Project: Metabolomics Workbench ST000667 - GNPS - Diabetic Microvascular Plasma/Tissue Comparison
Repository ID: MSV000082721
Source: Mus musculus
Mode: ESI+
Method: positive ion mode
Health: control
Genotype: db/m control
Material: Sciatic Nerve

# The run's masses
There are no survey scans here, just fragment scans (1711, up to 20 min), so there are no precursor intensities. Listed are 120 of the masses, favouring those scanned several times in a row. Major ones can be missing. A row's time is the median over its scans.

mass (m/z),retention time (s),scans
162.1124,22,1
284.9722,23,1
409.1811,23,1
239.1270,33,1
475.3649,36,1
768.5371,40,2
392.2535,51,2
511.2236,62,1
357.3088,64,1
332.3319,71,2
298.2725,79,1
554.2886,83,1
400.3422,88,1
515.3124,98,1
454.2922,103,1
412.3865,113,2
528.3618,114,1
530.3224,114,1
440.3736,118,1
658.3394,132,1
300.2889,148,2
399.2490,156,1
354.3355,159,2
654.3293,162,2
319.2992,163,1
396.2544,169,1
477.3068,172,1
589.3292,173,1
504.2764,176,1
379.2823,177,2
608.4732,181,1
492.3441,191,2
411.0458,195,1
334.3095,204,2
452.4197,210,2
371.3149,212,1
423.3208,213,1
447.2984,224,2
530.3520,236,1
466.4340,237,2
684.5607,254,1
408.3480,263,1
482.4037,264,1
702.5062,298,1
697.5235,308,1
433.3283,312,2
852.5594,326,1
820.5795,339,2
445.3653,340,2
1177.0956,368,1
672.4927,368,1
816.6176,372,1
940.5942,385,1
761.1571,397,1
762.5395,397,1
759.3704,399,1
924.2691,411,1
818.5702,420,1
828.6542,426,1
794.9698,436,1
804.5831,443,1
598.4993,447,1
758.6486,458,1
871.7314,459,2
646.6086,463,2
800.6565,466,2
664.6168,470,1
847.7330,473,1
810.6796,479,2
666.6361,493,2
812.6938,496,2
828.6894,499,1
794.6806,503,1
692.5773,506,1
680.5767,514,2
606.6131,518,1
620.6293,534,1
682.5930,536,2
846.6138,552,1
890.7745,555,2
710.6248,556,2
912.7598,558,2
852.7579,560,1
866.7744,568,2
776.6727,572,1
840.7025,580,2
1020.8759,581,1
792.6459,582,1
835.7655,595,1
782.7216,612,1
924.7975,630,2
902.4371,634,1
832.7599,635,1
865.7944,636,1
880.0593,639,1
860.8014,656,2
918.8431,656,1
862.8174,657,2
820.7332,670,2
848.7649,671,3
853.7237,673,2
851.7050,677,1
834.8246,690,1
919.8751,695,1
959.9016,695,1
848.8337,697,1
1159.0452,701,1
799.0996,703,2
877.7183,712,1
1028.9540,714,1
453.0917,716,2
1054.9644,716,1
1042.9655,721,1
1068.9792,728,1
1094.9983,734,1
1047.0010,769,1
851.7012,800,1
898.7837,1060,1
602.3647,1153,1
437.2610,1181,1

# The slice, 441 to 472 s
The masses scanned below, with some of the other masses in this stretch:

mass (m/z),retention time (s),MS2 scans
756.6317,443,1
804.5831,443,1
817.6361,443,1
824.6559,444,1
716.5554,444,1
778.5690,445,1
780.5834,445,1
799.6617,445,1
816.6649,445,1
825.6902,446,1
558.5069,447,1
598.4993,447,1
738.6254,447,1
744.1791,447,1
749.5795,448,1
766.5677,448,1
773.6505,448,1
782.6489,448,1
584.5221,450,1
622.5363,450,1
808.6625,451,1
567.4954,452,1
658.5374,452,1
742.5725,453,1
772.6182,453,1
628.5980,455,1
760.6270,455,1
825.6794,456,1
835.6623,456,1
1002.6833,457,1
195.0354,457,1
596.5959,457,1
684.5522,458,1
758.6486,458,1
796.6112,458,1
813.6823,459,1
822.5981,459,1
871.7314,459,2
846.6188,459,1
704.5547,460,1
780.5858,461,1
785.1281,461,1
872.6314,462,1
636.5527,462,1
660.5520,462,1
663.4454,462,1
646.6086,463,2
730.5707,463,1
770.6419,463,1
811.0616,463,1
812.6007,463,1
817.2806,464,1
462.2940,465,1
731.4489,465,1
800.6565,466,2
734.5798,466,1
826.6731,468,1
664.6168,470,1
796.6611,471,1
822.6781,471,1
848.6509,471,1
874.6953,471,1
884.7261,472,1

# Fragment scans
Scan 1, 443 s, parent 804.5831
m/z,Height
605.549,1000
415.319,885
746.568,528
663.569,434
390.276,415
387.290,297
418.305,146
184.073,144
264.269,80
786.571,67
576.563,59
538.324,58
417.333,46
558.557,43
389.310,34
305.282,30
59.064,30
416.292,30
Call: Composition C47H83NO7P+; not identified further. Likely class: Glycerophospholipids.
Peak assignments: 184.073: C5H15NO4P+; 264.269: C18H34N+; 387.290: C25H39O3+; 390.276: C20H41NO4P+; 415.319: C27H43O3+; 605.549: C39H73O4+; 746.568: C45H79O6P+•

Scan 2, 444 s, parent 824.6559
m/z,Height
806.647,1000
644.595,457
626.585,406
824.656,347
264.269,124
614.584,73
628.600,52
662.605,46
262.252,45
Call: Ion C48H90NO9+, likely [M+H]+ of C48H89NO9; structure open. Likely class: Sphingolipids.
Peak assignments: 262.252: C18H32N+; 264.269: C18H34N+; 662.605: C42H80NO4+; 806.647: C48H88NO8+ (loss of H2O); 824.656: C48H90NO9+ (precursor)

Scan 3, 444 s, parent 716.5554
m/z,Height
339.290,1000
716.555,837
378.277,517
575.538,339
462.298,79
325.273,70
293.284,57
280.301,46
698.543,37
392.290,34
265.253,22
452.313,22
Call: Ion C40H79NO7P+, likely [M+H]+ of C40H78NO7P; structure open. Likely class: Glycerophospholipids.
Peak assignments: 280.301: C19H38N+; 293.284: C20H37O+; 325.273: C20H37O3+; 339.290: C21H39O3+; 462.298: C23H45NO6P+; 575.538: C38H71O3+; 716.555: C40H79NO7P+ (precursor)

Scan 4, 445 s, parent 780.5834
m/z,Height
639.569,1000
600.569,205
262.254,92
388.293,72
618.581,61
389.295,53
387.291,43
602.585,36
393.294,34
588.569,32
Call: Precursor loses C2H8NO4P to 639.569. No formula scored well. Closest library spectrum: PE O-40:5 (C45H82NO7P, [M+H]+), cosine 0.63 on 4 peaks; too weak to name it.

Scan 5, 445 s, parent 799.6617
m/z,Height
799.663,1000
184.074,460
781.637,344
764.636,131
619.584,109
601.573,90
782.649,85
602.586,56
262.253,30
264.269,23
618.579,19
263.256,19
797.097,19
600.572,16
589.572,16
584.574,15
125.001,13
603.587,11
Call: Lipid: SM 41:2;O2 (C46H91N2O6P, [M+H]+).
Peak assignments: 184.074: C5H15NO4P+; 262.253: C18H32N+; 264.269: C18H34N+; 602.586: C40H76NO2+; 764.636: C46H87NO5P+ (loss of H2O + NH3); 781.637: C46H88NO6P+•; 782.649: C46H89NO6P+ (loss of NH3); 799.663: C46H92N2O6P+ (precursor)

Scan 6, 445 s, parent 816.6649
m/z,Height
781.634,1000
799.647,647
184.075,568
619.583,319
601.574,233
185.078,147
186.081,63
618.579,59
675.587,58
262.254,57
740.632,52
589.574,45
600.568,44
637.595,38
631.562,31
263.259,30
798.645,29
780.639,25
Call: Precursor loses NH3 to 799.647, H2O + NH3 to 781.634. No formula scored well. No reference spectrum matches.

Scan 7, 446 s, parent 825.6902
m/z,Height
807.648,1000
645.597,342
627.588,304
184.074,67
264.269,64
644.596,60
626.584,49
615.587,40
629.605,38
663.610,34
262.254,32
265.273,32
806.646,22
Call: Best ion formula, uncertain: C48H93N2O8+. Another ion of the same compound would help confirm this.

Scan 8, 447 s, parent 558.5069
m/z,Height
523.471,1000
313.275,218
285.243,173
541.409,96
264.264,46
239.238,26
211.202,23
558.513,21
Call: diacylglycerol; DG 14:0_16:0; C33H64O5; [M+NH4]+. The spectrum gives chain length, not branching or attachment site.
Peak assignments: 285.243: C17H33O3+; 313.275: C19H37O3+; 523.471: C33H63O4+ (loss of H2O + NH3); 558.513: C33H68NO5+ (precursor)

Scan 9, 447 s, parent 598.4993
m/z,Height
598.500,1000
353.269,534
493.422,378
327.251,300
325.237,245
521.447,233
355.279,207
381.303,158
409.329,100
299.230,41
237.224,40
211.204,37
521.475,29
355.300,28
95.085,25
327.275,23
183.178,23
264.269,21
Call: Composition C35H68NO6+; not identified further. Likely class: Glycerolipids.
Peak assignments: 95.085: C7H11+; 325.237: C19H33O4+; 353.269: C21H37O4+; 381.303: C23H41O4+; 493.422: C31H57O4+; 521.447: C32H59NO4+•; 598.500: C35H68NO6+ (precursor)

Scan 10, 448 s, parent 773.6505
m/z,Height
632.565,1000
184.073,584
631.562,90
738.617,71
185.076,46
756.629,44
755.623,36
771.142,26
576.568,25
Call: Lipid: SM 39:1;O2 (C44H89N2O6P, [M+H]+).
Peak assignments: 184.073: C5H15NO4P+; 738.617: C44H85NO5P+ (loss of H2O + NH3); 756.629: C44H87NO6P+ (loss of NH3)

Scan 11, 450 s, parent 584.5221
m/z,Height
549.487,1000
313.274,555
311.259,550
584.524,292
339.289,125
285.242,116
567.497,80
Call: Lipid: DG 16:0_16:1 (C35H66O5, [M+NH4]+). Double-bond positions are not determined.
Peak assignments: 285.242: C17H33O3+; 311.259: C19H35O3+; 313.274: C19H37O3+; 339.289: C21H39O3+; 549.487: C35H65O4+ (loss of H2O + NH3); 567.497: C35H67O5+ (loss of NH3); 584.524: C35H70NO5+ (precursor)

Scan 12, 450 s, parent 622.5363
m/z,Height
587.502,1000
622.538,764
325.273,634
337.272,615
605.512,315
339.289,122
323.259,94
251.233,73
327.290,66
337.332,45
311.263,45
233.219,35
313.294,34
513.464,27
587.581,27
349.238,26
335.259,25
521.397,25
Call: DG 17:1_18:2, C38H68O5, [M+NH4]+; diacylglycerol by its class-specific fragments.
Peak assignments: 323.259: C20H35O3+; 325.273: C20H37O3+; 327.290: C20H39O3+; 337.272: C21H37O3+; 339.289: C21H39O3+; 587.502: C38H67O4+ (loss of H2O + NH3); 605.512: C38H69O5+ (loss of NH3); 622.538: C38H72NO5+ (precursor)

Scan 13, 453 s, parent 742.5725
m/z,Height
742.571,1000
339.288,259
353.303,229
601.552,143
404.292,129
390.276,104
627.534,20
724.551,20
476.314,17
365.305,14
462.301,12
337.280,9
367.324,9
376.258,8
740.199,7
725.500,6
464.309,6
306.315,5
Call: Ion C42H81NO7P+, likely [M+H]+ of C42H80NO7P; structure open. Likely class: Glycerophospholipids.
Peak assignments: 339.288: C21H39O3+; 353.303: C22H41O3+; 365.305: C23H41O3+; 390.276: C20H41NO4P+; 404.292: C21H43NO4P+; 462.301: C23H45NO6P+; 476.314: C24H47NO6P+; 627.534: C41H71O4+; 742.571: C42H81NO7P+ (precursor)

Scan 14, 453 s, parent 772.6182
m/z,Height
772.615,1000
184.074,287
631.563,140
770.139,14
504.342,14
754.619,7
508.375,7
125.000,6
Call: [M+H]+ of PC O-36:2, C44H86NO7P (rule-based lipid annotation).
Peak assignments: 184.074: C5H15NO4P+; 504.342: C26H51NO6P+; 772.615: C44H87NO7P+ (precursor)

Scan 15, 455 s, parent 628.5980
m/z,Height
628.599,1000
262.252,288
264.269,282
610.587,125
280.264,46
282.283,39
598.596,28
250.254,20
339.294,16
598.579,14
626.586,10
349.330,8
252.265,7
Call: Composition C42H78NO2+; not identified further. Likely class: Sphingolipids.
Peak assignments: 250.254: C17H32N+; 262.252: C18H32N+; 264.269: C18H34N+; 280.264: C18H34NO+; 598.596: C41H76NO+ (loss of CH2O); 628.599: C42H78NO2+ (precursor)

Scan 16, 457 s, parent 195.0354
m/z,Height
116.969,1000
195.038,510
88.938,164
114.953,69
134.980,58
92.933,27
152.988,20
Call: Likely inorganic or metal-containing ion.

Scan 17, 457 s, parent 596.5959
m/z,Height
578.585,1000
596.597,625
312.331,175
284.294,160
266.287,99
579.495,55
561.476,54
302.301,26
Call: C38H77NO3, seen as [M+H]+: Cer 38:0;O2. Belongs to ceramide.
Peak assignments: 284.294: C18H38NO+; 578.585: C38H76NO2+ (loss of H2O); 596.597: C38H78NO3+ (precursor)

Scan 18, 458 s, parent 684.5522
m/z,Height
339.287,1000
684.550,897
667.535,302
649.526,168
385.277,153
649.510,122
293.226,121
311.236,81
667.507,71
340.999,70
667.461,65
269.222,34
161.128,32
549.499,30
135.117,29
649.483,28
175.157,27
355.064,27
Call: Level 3: DG 18:1_22:6 | C43H70O5 | [M+NH4]+.
Peak assignments: 293.226: C22H29+; 311.236: C22H31O+; 385.277: C25H37O3+; 649.526: C43H69O4+ (loss of H2O + NH3); 667.535: C43H71O5+ (loss of NH3); 684.550: C43H74NO5+ (precursor)

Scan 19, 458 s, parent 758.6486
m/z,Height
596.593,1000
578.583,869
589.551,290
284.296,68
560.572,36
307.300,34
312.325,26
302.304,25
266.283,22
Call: Composition C44H88NO8+; not identified further. Likely class: Sphingolipids.
Peak assignments: 284.296: C18H38NO+; 578.583: C42H74+•; 596.593: C42H76O+•

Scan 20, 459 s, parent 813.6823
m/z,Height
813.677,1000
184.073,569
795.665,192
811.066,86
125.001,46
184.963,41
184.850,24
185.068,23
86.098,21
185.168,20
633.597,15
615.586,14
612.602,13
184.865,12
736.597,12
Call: SM 42:2;O2, C47H93N2O6P, [M+H]+; sphingomyelin by its class-specific fragments.
Peak assignments: 125.001: C2H6O4P+; 184.073: C5H15NO4P+; 185.068: C4H14N2O4P+; 813.677: C47H94N2O6P+ (precursor)

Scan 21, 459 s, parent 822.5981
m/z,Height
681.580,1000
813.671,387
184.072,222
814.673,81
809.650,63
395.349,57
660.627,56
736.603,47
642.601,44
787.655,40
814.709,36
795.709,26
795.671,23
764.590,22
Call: Composition C47H85NO8P+; not identified further.

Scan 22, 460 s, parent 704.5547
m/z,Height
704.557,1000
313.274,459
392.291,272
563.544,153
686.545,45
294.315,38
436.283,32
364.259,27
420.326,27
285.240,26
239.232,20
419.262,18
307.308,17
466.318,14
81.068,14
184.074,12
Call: Ion C39H79NO7P+, likely [M+H]+ of C39H78NO7P; structure open. Likely class: Glycerophospholipids.
Peak assignments: 294.315: C20H40N+; 313.274: C19H37O3+; 364.259: C18H39NO4P+; 392.291: C20H43NO4P+; 420.326: C22H47NO4P+; 436.283: C21H43NO6P+; 563.544: C37H71O3+; 686.545: C39H77NO6P+ (loss of H2O); 704.557: C39H79NO7P+ (precursor)

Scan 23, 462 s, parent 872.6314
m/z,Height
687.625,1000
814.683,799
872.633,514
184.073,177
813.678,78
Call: phosphatidylserine; PS 42:2; C48H90NO10P; [M+H]+. Only the total of carbons and double bonds is known.

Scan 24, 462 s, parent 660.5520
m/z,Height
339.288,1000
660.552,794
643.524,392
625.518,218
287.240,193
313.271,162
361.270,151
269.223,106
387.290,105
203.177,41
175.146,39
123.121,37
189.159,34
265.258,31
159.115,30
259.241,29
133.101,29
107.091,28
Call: Ion C41H74NO5+, likely [M+NH4]+ of C41H70O5; structure open. Likely class: Glycerolipids.
Peak assignments: 287.240: C20H31O+; 339.288: C21H39O3+; 387.290: C25H39O3+; 625.518: C41H69O4+ (loss of H2O + NH3); 660.552: C41H74NO5+ (precursor)

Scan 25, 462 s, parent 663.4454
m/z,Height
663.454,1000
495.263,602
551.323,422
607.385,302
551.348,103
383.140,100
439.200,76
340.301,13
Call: Best ion formula, uncertain: C42H64O4P+. This scan alone may not settle the call.

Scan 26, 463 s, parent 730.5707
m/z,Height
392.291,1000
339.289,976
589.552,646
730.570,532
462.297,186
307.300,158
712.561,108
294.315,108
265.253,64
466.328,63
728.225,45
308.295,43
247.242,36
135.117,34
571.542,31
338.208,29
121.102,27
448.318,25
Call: C41H80NO7P, [M+H]+: PE O-36:2 or an isomer (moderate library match). Class: ether phosphatidylethanolamine.
Peak assignments: 121.102: C9H13+; 135.117: C10H15+; 247.242: C18H31+; 265.253: C18H33O+; 294.315: C20H40N+; 307.300: C21H39O+; 308.295: C20H38NO+; 339.289: C21H39O3+; 392.291: C20H43NO4P+; 730.570: C41H81NO7P+ (precursor)

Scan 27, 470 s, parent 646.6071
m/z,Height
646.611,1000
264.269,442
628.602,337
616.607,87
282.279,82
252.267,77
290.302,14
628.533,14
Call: [M+H]+ of Cer 18:1;O2/24:2, C42H79NO3 (rule-based lipid annotation).
Peak assignments: 264.269: C18H34N+; 282.279: C18H36NO+; 616.607: C41H78NO2+ (loss of CH2O); 628.602: C42H78NO2+ (loss of H2O); 646.611: C42H80NO3+ (precursor)

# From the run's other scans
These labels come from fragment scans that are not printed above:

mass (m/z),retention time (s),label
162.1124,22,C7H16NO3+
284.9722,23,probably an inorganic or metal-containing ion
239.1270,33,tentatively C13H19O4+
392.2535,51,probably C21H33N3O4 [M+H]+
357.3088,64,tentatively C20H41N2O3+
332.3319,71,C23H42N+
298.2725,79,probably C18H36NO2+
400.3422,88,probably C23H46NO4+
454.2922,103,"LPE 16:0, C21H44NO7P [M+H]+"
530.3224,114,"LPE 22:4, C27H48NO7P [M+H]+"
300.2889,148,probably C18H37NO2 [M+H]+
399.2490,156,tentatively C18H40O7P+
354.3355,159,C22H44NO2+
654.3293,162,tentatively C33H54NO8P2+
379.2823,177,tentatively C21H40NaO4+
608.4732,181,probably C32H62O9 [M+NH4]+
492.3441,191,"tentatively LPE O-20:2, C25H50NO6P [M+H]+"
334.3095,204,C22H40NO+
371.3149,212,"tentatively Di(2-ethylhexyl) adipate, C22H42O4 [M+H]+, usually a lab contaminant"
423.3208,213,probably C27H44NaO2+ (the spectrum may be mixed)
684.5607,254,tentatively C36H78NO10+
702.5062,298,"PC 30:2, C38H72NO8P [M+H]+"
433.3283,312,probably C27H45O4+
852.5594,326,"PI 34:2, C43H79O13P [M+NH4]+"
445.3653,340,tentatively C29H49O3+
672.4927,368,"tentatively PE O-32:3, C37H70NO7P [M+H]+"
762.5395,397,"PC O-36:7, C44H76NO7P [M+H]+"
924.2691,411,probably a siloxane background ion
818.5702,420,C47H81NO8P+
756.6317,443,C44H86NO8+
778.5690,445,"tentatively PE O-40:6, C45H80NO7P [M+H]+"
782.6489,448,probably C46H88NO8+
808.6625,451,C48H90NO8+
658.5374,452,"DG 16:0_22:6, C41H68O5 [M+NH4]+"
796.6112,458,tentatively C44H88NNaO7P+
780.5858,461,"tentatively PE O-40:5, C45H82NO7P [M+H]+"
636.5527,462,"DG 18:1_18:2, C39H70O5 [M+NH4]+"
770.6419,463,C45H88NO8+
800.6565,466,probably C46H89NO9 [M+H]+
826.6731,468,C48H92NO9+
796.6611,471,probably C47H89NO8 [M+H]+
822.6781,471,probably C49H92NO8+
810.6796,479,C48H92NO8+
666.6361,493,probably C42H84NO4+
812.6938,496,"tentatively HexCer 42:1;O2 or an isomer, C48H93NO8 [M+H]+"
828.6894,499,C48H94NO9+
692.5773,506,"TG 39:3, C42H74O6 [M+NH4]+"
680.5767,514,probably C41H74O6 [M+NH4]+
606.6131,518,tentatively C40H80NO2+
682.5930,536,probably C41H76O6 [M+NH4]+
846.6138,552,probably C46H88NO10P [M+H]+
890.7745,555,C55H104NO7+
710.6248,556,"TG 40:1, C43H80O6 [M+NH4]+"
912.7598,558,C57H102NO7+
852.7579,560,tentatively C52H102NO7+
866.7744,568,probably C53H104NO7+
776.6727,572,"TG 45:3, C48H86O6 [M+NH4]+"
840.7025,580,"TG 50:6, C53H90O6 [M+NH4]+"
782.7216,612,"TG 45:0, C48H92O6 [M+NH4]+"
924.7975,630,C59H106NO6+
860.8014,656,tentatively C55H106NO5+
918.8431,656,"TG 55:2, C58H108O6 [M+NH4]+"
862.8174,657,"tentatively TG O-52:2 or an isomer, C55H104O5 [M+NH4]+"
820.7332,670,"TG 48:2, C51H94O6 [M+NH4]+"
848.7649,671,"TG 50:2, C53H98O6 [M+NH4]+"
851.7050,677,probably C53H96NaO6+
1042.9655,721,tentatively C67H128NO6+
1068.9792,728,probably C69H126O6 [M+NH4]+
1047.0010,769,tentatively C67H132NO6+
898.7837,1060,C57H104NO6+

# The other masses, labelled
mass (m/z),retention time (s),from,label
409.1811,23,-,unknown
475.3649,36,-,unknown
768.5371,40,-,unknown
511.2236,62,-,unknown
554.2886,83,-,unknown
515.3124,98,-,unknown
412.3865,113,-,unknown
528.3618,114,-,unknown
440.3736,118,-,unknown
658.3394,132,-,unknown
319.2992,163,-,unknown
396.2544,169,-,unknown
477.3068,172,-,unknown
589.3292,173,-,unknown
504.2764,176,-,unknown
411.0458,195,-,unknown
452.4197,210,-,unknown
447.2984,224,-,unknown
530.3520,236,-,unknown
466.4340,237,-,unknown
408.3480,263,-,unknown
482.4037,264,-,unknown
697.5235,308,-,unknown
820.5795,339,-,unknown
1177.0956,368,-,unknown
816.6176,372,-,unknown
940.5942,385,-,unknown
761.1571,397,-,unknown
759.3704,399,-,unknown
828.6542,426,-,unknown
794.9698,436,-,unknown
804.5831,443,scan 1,C47H83NO7P+
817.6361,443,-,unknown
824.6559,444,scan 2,probably C48H89NO9 [M+H]+
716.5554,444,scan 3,probably C40H78NO7P [M+H]+
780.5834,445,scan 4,unknown
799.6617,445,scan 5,"SM 41:2;O2, C46H91N2O6P [M+H]+"
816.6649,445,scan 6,unknown
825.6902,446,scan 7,tentatively C48H93N2O8+
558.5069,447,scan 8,"DG 14:0_16:0, C33H64O5 [M+NH4]+"
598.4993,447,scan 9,C35H68NO6+
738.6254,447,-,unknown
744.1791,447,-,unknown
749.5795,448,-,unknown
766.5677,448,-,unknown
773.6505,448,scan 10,"SM 39:1;O2, C44H89N2O6P [M+H]+"
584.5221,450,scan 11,"DG 16:0_16:1, C35H66O5 [M+NH4]+"
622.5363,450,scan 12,"DG 17:1_18:2, C38H68O5 [M+NH4]+"
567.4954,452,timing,probably [M+H]+ of the molecule that gives 584.5221 (DG 16:0_16:1)
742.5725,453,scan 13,probably C42H80NO7P [M+H]+
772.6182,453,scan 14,"PC O-36:2, C44H86NO7P [M+H]+"
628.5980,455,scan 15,C42H78NO2+
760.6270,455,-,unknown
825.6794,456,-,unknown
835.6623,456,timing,probably [M+Na]+ of the molecule that gives 813.6823 (SM 42:2;O2)
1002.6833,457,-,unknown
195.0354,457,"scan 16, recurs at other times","probably an inorganic or metal-containing ion (perhaps background, or a peak's tail)"
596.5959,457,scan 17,"putatively Cer 38:0;O2, C38H77NO3 [M+H]+"
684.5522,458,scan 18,"DG 18:1_22:6, C43H70O5 [M+NH4]+"
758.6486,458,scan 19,C44H88NO8+
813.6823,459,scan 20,"SM 42:2;O2, C47H93N2O6P [M+H]+"
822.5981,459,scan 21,probably C47H85NO8P+
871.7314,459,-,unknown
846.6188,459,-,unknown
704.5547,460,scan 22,probably C39H78NO7P [M+H]+
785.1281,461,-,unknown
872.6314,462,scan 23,"PS 42:2, C48H90NO10P [M+H]+"
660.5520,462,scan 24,probably C41H70O5 [M+NH4]+
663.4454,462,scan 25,tentatively C42H64O4P+
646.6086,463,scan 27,"Cer 18:1;O2/24:2, C42H79NO3 [M+H]+"
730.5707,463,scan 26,"tentatively PE O-36:2 or an isomer, C41H80NO7P [M+H]+"
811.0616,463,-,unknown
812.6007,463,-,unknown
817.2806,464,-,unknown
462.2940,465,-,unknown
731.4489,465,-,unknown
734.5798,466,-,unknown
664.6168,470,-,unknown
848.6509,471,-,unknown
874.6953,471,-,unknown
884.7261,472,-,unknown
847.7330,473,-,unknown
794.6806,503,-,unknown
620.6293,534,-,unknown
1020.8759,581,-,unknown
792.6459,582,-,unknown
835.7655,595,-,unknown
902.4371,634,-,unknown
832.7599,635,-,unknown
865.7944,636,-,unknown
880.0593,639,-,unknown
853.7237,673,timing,probably [M+Na]+ of the molecule that gives 848.7649 (TG 50:2)
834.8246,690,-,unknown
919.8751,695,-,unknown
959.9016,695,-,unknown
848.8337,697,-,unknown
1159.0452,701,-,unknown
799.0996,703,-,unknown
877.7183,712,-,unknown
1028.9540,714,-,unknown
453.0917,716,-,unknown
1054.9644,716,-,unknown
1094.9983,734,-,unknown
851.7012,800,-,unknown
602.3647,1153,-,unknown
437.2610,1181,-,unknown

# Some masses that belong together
- At 450 s, 2 masses probably come from one molecule, DG 16:0_16:1 (C35H66O5): 584.5221 [M+NH4]+ and 567.4954 [M+H]+.
- At 459 s, 2 masses probably come from one molecule, SM 42:2;O2 (C47H93N2O6P): 813.6823 [M+H]+ and 835.6623 [M+Na]+.
- At 671 s, 2 masses probably come from one molecule, TG 50:2 (C53H98O6): 848.7649 [M+NH4]+ and 853.7237 [M+Na]+.